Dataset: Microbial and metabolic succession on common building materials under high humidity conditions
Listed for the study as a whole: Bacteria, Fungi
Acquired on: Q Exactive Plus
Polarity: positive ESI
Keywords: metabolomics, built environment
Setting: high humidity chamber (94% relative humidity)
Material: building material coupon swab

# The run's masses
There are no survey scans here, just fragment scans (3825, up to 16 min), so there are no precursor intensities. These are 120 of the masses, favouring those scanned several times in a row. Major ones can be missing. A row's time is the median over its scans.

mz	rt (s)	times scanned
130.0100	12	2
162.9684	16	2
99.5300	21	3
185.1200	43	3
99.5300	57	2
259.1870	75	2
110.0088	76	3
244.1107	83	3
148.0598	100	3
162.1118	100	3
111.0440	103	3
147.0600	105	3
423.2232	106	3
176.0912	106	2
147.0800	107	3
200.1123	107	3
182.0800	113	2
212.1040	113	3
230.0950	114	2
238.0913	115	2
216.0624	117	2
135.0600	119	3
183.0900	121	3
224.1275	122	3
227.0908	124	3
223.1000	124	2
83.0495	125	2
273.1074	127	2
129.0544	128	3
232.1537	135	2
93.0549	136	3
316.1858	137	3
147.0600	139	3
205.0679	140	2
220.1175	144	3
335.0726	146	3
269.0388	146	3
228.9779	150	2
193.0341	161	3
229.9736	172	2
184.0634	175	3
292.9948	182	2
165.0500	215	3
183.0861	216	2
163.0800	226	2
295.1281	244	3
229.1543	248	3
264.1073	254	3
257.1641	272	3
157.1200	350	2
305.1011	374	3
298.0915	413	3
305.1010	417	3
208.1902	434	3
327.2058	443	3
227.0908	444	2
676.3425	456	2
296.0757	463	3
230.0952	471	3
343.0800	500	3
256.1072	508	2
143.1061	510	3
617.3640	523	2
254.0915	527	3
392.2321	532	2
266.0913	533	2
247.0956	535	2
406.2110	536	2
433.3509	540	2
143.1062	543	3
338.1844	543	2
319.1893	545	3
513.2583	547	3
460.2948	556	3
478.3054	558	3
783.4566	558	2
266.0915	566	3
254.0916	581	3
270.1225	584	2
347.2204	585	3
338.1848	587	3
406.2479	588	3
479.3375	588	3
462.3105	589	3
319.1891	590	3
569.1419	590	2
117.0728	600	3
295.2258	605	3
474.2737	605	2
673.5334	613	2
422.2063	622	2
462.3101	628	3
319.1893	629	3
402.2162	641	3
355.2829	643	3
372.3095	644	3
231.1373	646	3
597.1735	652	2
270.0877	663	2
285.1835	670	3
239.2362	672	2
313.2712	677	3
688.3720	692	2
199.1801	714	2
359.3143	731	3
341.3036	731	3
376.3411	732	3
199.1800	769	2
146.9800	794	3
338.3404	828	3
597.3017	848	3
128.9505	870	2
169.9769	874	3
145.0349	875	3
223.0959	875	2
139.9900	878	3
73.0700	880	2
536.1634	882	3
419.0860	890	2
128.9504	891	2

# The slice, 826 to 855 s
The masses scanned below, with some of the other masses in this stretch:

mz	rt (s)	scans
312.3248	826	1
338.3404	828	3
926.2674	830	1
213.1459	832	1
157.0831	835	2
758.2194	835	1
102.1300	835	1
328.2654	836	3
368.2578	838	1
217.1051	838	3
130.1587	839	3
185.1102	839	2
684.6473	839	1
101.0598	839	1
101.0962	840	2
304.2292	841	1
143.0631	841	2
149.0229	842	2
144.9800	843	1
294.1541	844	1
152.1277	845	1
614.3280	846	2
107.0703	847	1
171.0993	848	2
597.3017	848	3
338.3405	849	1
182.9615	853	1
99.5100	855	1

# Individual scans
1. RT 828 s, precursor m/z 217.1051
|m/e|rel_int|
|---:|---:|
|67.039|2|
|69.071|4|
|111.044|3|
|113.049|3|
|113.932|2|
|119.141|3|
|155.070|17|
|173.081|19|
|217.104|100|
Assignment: By mass alone: 111.044 C6H7O2+.

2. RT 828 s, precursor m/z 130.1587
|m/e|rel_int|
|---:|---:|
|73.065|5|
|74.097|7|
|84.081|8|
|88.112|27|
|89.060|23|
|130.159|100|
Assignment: The ion is C8H20N+.

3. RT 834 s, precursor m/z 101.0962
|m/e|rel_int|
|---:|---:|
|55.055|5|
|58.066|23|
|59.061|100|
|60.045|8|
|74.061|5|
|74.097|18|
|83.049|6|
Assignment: Tentative composition C6H13O+. This scan alone may not settle the call. Some main peaks are unassigned, so the spectrum may be mixed.

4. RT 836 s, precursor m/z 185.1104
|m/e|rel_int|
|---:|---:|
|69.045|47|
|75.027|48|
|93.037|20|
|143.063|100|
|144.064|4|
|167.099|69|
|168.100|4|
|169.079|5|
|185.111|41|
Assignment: Neutral losses: H2O to 167.099, C3H6 to 143.063. By mass alone: 69.045 C3H5N2+.

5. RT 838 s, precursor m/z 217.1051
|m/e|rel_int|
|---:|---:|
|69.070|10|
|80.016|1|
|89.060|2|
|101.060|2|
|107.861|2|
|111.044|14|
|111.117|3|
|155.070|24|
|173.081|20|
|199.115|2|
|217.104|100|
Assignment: By mass alone: 111.117 C8H15+, 111.044 C6H7O2+, 89.060 C4H9O2+.

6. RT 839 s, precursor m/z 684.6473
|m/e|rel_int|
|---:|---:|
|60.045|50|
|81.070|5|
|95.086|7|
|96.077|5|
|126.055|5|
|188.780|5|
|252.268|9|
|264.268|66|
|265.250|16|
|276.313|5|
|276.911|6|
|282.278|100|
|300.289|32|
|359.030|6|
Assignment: The ion is C42H86NO5+. Likely class: Sphingolipids.
Annotated peaks: m/z 300.289 C18H38NO2+ | m/z 282.278 C18H36NO+ | m/z 264.268 C18H34N+ | m/z 252.268 C17H34N+ | m/z 126.055 C6H8NO2+ | m/z 95.086 C7H11+ | m/z 81.070 C6H9+ | m/z 60.045 C2H6NO+

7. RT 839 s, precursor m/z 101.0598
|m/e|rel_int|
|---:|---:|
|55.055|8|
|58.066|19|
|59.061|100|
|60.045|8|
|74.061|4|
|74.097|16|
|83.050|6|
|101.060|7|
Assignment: The ion is C5H9O2+. Some main peaks are unassigned, so the spectrum may be mixed.

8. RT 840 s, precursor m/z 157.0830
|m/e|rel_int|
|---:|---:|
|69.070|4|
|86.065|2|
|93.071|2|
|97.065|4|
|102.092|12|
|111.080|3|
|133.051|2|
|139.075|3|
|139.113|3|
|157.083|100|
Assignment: The ion is C6H14NaO3+. Another ion of the same compound would help confirm this.

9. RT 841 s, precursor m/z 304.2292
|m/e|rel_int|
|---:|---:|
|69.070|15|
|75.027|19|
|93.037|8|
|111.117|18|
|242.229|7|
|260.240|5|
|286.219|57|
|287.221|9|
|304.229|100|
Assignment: Neutral losses: H2O to 286.219. Candidate ion formulas, none certain: C16H34NO2S+ 0.57. If right, neutral C16H33NO2S, [M+H]+. If C16H34NO2S+: assigned ions: 286.219 C16H32NOS+, 260.240 C15H34NS+, 111.117 C8H15+, 93.037 C3H9OS+, 75.027 C3H7S+, 69.070 C5H9+.

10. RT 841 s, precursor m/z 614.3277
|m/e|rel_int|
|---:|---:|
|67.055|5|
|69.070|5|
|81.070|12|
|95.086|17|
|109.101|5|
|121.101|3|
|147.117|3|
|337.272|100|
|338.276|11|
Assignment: Probably LPI 18:2, C27H49O12P, as [M+NH4]+.
Annotated peaks: m/z 337.272 C21H37O3+ | m/z 109.101 C8H13+ | m/z 95.086 C7H11+ | m/z 81.070 C6H9+ | m/z 69.070 C5H9+ | m/z 67.055 C5H7+

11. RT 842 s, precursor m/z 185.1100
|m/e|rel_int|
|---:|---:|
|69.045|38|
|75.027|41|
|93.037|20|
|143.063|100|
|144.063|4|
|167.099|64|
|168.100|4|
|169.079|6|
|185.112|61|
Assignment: Neutral losses: H2O to 167.099, C3H6 to 143.063. By mass alone: 69.045 C3H5N2+.

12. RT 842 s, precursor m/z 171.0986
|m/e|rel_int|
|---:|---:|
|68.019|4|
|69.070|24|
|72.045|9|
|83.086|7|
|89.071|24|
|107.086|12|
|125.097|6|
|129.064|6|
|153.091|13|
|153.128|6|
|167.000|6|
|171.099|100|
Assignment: No annotation.

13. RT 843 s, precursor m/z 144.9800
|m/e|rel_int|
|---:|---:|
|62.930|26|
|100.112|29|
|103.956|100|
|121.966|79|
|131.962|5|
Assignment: Likely inorganic or metal-containing ion.

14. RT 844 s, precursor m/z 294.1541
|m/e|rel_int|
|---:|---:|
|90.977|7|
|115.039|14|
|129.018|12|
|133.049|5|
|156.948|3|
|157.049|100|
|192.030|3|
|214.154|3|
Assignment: Likely Triethyl citrate, CCOC(=O)CC(O)(CC(=O)OCC)C(=O)OCC (C12H20O7, [M+NH4]+). Likely class: Carboxylic acids and derivatives.
Ranked candidates for C12H20O7 [M+NH4]+: Triethyl citrate, CCOC(=O)CC(O)(CC(=O)OCC)C(=O)OCC (0.86) | something else (0.14)
Annotated peaks: m/z 157.049 C7H9O4+ | m/z 133.049 C5H9O4+ | m/z 129.018 C5H5O4+ | m/z 115.039 C5H7O3+

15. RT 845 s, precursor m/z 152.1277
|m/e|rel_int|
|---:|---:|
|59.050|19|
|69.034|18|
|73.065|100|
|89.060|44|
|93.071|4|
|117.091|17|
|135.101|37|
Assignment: Likely 2-(2-Ethoxyethoxy)ethanol, CCOCCOCCO (C6H14O3, [M+NH4]+). Likely class: Organooxygen compounds.
Ranked candidates for C6H14O3 [M+NH4]+: 2-(2-Ethoxyethoxy)ethanol, CCOCCOCCO (0.81) | something else (0.19)
Annotated peaks: m/z 135.101 C6H15O3+ loss of NH3 | m/z 117.091 C6H13O2+ loss of H2O + NH3 | m/z 89.060 C4H9O2+ | m/z 73.065 C4H9O+ (piece *CCOCC) | m/z 69.034 C4H5O+ | m/z 59.050 C3H7O+

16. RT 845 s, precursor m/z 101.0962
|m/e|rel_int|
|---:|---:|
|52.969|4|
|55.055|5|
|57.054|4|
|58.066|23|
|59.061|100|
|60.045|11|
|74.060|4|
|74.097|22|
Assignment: Tentative composition C6H13O+. This scan alone may not settle the call. Some main peaks are unassigned, so the spectrum may be mixed.

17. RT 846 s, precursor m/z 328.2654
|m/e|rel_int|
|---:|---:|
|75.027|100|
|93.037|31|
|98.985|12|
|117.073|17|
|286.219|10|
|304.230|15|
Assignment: Candidate ion formulas, none certain: C19H38NOS+ 0.43.

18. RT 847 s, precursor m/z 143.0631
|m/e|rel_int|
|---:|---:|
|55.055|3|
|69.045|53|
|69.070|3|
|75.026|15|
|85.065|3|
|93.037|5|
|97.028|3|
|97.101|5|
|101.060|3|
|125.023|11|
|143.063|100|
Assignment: Likely formula C6H10N2S ([M+H]+, ion C6H11N2S+). This scan alone may not settle the call.
Ranked candidates for C6H10N2S [M+H]+: 3-imidazol-1-ylpropane-1-thiol, SCCCn1ccnc1 (0.43) | 1-imidazol-1-ylpropane-2-thiol, CC(S)Cn1ccnc1 (0.03) | something else (0.54)
Annotated peaks: m/z 143.063 precursor | m/z 75.026 C3H7S+ loss of C3H4N2 | m/z 69.070 C5H9+ loss of CH2N2S | m/z 69.045 C3H5N2+ loss of C3H6S | m/z 55.055 C4H7+ loss of C2H4N2S

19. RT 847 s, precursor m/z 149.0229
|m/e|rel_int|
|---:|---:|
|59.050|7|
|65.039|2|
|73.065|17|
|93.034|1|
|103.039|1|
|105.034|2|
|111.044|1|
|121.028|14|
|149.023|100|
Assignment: The ion is C8H5O3+.

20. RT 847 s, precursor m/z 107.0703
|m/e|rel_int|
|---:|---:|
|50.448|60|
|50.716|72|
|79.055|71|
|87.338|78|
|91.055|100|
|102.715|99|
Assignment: The ion is C4H11O3+. This scan alone may not settle the call. Some main peaks are unassigned, so the spectrum may be mixed.

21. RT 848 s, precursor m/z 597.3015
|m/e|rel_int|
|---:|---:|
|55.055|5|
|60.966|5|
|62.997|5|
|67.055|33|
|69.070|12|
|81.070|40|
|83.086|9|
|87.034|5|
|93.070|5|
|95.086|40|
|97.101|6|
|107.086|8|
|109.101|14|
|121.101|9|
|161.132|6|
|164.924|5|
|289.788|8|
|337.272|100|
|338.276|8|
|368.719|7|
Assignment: Elutes with scan 10, and the two masses fit one molecule, C27H49O12P, as [M+NH4]+ there and [M+H]+ here. So this ion is probably C27H50O12P+.
Annotated peaks: m/z 161.132 C12H17+ | m/z 121.101 C9H13+ | m/z 109.101 C8H13+ | m/z 107.086 C8H11+ | m/z 97.101 C7H13+ | m/z 95.086 C7H11+ | m/z 93.070 C7H9+ | m/z 83.086 C6H11+ | m/z 81.070 C6H9+ | m/z 69.070 C5H9+ | m/z 67.055 C5H7+ | m/z 55.055 C4H7+

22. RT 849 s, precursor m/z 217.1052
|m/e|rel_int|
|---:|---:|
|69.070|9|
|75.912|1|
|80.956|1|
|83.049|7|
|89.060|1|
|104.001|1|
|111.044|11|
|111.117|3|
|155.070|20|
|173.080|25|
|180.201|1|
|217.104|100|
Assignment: By mass alone: 111.117 C8H15+, 111.044 C6H7O2+, 89.060 C4H9O2+.

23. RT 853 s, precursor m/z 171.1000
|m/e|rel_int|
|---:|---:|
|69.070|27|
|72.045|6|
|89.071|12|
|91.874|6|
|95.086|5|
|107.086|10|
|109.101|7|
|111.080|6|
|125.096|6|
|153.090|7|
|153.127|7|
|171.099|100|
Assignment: Neutral losses: H2O to 153.090, CH2O2 to 125.096, C2H4O2 to 111.080. By mass alone: 111.080 C7H11O+, 109.101 C8H13+, 107.086 C8H11+.

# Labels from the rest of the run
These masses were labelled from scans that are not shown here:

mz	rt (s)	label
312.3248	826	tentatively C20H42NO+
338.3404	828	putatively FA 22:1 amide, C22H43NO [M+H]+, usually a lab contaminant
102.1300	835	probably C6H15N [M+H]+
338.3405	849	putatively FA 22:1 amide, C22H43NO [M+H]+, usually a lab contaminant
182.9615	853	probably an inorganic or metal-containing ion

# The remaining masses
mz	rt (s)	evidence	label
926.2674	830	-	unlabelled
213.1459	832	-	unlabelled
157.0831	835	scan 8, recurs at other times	probably C6H14NaO3+ (perhaps background, or a peak's tail)
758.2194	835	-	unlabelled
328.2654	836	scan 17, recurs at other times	unlabelled (perhaps background, or a peak's tail)
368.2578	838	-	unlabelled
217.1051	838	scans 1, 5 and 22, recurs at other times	unlabelled (perhaps background, or a peak's tail)
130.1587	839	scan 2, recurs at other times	probably C8H20N+ (perhaps background, or a peak's tail)
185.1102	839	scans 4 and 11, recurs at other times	unlabelled (perhaps background, or a peak's tail)
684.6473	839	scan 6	C42H86NO5+
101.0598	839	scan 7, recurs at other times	probably C5H9O2+ (the spectrum may be mixed) (perhaps background, or a peak's tail)
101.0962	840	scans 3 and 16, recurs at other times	tentatively C6H13O+ (the spectrum may be mixed) (perhaps background, or a peak's tail)
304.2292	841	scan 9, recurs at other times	unlabelled (perhaps background, or a peak's tail)
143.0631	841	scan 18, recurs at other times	probably C6H10N2S [M+H]+ (perhaps background, or a peak's tail)
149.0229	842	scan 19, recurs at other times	probably C8H5O3+ (perhaps background, or a peak's tail)
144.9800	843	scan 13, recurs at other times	probably an inorganic or metal-containing ion (perhaps background, or a peak's tail)
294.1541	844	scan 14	likely Triethyl citrate, C12H20O7 [M+NH4]+, usually a lab contaminant
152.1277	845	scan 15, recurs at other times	likely 2-(2-Ethoxyethoxy)ethanol, C6H14O3 [M+NH4]+, usually a lab contaminant (perhaps background, or a peak's tail)
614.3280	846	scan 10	likely LPI 18:2, C27H49O12P [M+NH4]+
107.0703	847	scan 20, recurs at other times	probably C4H11O3+ (the spectrum may be mixed) (perhaps background, or a peak's tail)
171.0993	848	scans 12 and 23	unlabelled
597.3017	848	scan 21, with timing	probably [M+H]+ of the molecule that gives 614.3280 (likely LPI 18:2)
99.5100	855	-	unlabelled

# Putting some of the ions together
- At 846 s, 2 masses probably come from one molecule, likely LPI 18:2 (C27H49O12P): 614.3280 [M+NH4]+ and 597.3017 [M+H]+.